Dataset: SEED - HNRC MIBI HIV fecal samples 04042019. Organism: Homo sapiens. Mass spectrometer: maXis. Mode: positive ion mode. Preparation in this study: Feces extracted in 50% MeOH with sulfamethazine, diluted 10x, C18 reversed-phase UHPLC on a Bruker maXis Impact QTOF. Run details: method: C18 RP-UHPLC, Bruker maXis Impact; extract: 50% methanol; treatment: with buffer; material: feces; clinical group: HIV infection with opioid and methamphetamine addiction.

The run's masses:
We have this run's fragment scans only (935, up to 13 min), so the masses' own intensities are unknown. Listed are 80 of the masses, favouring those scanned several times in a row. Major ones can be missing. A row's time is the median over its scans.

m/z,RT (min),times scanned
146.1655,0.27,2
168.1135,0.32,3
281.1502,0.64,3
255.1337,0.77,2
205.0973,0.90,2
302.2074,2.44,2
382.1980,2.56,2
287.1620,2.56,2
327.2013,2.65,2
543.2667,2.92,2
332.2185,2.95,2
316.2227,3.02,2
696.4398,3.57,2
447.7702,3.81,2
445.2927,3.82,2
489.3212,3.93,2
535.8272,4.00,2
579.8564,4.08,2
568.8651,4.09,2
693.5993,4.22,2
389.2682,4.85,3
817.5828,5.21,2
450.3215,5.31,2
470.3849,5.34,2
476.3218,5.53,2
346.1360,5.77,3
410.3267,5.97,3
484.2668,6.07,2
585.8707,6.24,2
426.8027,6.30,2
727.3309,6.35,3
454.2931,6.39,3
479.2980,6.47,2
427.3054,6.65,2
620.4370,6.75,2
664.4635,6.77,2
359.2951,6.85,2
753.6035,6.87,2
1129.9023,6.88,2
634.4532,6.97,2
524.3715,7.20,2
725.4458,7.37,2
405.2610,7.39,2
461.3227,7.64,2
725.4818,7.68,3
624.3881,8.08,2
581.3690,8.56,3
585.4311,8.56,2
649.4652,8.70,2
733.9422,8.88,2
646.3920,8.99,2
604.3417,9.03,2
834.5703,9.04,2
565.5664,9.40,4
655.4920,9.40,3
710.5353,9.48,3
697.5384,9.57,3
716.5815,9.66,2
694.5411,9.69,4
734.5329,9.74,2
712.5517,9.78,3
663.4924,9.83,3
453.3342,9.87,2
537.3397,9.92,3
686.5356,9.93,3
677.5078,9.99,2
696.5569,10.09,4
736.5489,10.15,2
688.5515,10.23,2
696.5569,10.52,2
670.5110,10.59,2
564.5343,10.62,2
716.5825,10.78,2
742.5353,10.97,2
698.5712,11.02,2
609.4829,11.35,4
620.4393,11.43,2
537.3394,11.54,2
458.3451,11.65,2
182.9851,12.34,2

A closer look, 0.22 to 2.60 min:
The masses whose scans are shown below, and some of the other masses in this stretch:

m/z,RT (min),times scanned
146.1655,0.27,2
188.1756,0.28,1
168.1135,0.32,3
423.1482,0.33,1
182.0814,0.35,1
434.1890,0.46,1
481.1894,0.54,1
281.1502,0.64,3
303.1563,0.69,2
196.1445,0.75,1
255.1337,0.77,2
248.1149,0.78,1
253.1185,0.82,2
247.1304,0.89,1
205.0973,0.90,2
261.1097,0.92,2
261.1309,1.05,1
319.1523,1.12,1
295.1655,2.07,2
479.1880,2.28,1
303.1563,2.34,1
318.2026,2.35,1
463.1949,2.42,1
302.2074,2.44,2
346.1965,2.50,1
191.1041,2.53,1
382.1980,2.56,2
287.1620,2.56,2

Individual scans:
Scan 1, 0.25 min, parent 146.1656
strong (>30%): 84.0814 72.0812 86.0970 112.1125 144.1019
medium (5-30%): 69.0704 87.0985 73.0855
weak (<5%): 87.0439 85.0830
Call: spermidine, NCCCCNCCCN; C7H19N3, [M+H]+. No standard was run. Much of the strong signal is not assigned to this ion.

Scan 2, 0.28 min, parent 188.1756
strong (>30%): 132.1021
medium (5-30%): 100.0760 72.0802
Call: The ion is C9H22N3O+. Much of the strong signal is not assigned to this ion.

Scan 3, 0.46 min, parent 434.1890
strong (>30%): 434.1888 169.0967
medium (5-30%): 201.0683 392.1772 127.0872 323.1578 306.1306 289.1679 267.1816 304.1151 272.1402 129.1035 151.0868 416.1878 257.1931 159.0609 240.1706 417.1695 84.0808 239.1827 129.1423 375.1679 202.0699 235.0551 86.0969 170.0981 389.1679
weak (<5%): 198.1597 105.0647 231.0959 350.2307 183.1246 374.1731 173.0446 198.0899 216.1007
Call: Precursor loses CH3NO to 389.1679. Ion C17H32N5O4S2+, likely [M+H]+ of C17H31N5O4S2; structure open. This scan alone may not settle the call.

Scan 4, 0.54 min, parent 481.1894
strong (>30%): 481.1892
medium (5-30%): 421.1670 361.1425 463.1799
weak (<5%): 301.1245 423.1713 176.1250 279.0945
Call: Precursor loses H2O to 463.1799. The ion is C18H34NaO13+. This scan alone may not settle the call.

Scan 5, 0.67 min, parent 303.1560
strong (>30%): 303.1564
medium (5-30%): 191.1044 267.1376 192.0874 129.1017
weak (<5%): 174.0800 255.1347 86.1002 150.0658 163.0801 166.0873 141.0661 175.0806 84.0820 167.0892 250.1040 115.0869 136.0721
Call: Tentatively Nc1nc(NC2CC2)c2ncn(C=C3CC3(CO)CO)c2n1 (C14H18N6O2, [M+H]+). This scan alone may not settle the call.
Possible structures for C14H18N6O2 [M+H]+ (probability): Nc1nc(NC2CC2)c2ncn(C=C3CC3(CO)CO)c2n1, p=51%; Nc1nc(NC2CC2)c2ncn(C3C=CC(CO)C3O)c2n1, p=4%; other, p=45%

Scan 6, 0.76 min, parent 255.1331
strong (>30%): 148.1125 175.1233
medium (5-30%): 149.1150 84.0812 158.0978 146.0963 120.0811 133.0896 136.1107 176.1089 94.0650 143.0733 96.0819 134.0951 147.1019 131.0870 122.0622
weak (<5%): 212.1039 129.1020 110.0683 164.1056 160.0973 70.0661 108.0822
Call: Assigned product ions: 175.1233 C11H15N2+, 148.1125 C10H14N+, 146.0963 C10H12N+, 120.0811 C8H10N+, 94.0650 C6H8N+, 84.0812 C5H10N+. Ion C12H19N2O4+, likely [M+H]+ of C12H18N2O4; structure open.

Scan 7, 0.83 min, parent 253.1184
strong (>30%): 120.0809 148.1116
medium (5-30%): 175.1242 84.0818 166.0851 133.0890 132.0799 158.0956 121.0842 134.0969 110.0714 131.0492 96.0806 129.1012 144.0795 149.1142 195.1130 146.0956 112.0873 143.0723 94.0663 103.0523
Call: Best ion formula, uncertain: C12H17N2O4+. This spectrum alone may not be enough to confirm it.
Possible structures for C12H16N2O4 [M+H]+ (probability): Ser-phe, NC(CO)C(=O)NC(Cc1ccccc1)C(=O)O, p=22%; other, p=78%

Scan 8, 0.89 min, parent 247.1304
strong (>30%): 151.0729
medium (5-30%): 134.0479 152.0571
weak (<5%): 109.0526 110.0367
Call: Tentatively Nc1nc(N)c2ncn(C3C=CC(CO)C3)c2n1 (C11H14N6O, [M+H]+).
Possible structures for C11H14N6O [M+H]+ (probability): Nc1nc(N)c2ncn(C3C=CC(CO)C3)c2n1, p=61%; C=C1C(CO)C1Cn1cnc2c(N)nc(N)nc21, p=5%; cyclopent-2-en-1-yl-(2,6-diaminopurin-9-yl)methanol, Nc1nc(N)c2ncn(C(O)C3C=CCC3)c2n1, p=3%; other, p=31%

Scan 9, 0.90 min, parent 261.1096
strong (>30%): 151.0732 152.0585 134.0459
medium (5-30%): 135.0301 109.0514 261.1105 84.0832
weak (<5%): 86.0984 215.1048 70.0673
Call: Ion C11H13N6O2+, likely [M+H]+ of C11H12N6O2; structure open.
Possible structures for C11H12N6O2 [M+H]+ (probability): Nc1nc(N)c2ncn(C3C=CC(C(=O)O)C3)c2n1 (in silico), p=19%; other, p=81%

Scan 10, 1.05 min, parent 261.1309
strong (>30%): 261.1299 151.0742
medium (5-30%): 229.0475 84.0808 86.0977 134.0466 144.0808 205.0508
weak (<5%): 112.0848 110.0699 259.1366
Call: Low-mass fragments fit 84.0808 C5H10N+. No confident formula. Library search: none.

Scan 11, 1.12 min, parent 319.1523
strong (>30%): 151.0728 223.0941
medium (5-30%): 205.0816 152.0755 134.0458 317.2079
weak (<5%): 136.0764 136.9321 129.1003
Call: No confident formula. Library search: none.

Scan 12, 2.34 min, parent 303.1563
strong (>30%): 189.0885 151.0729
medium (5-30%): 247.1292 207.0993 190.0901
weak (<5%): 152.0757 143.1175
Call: Ion C14H19N6O2+, likely [M+H]+ of C14H18N6O2; structure open. Class: Nucleoside and nucleotide analogues.

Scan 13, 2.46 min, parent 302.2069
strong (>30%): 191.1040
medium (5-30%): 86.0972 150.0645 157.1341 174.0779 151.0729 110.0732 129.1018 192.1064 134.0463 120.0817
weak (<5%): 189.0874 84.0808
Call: Best ion formula, uncertain: C14H28N3O4+. This scan alone may not settle the call.

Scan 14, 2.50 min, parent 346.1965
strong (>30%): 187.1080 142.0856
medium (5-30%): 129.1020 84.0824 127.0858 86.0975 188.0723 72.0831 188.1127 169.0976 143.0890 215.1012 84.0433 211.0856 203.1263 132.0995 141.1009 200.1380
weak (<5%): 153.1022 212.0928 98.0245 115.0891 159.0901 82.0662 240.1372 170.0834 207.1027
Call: Ion C15H28N3O6+, likely [M+H]+ of C15H27N3O6; structure open. This scan alone may not settle the call.

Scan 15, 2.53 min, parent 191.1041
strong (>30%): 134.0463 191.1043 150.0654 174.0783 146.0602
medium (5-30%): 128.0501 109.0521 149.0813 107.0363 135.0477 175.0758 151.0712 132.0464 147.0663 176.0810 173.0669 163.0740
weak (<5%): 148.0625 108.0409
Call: Precursor loses NH3 to 174.0783. Ion C8H11N6+, likely [M+H]+ of C8H10N6; structure open. This scan alone may not settle the call.
Possible structures for C8H10N6 [M+H]+ (probability): 6-N-cyclopropyl-7H-purine-2,6-diamine, Nc1nc(NC2CC2)c2[nH]cnc2n1, p=39%; 2-N-cyclopropyl-7H-purine-2,6-diamine, Nc1nc(NC2CC2)nc2nc[nH]c12, p=6%; other, p=55%

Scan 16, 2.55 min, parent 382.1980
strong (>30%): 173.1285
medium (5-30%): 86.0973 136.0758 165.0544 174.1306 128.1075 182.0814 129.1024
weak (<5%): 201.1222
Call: Peaks explained: 173.1285 C8H17N2O2+, 165.0544 C9H9O3+, 136.0758 C8H10NO+, 86.0973 C5H12N+. Ion C18H28N3O6+, likely [M+H]+ of C18H27N3O6; structure open. Class: Polypeptides.
Possible structures for C18H27N3O6 [M+H]+ (probability): Ser-Leu-Tyr, CC(C)CC(NC(=O)C(N)CO)C(=O)NC(Cc1ccc(O)cc1)C(=O)O, p=6%; Ser-Ile-Tyr, CCC(C)C(NC(=O)C(N)CO)C(=O)NC(Cc1ccc(O)cc1)C(=O)O, p=4%; other, p=90%

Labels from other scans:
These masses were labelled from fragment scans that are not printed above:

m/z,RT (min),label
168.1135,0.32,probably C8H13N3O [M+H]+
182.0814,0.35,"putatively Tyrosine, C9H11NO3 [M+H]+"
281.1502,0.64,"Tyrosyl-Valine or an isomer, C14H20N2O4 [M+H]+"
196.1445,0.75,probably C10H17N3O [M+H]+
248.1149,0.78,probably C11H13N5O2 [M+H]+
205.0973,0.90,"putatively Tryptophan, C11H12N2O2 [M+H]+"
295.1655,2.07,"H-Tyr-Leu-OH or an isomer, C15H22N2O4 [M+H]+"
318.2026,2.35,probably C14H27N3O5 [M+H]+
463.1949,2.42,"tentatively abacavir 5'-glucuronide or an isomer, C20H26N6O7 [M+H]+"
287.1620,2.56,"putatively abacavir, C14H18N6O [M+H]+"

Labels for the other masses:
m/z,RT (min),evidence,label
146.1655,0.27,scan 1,"likely spermidine, C7H19N3 [M+H]+ (the spectrum may be mixed)"
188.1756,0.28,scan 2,probably C9H22N3O+ (the spectrum may be mixed)
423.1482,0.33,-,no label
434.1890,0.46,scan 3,probably C17H31N5O4S2 [M+H]+
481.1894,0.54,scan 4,probably C18H34NaO13+
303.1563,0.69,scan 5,"tentatively Nc1nc(NC2CC2)c2ncn(C=C3CC3(CO)CO)c2n1, C14H18N6O2 [M+H]+"
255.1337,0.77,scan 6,probably C12H18N2O4 [M+H]+
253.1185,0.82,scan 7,tentatively C12H17N2O4+
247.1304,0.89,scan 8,"tentatively Nc1nc(N)c2ncn(C3C=CC(CO)C3)c2n1, C11H14N6O [M+H]+"
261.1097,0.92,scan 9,probably C11H12N6O2 [M+H]+
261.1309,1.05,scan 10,no label
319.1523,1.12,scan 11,no label
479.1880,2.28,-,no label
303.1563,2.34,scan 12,probably C14H18N6O2 [M+H]+
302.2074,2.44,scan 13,tentatively C14H28N3O4+
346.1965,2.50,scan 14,probably C15H27N3O6 [M+H]+
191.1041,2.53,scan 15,probably C8H10N6 [M+H]+
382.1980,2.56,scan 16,probably C18H27N3O6 [M+H]+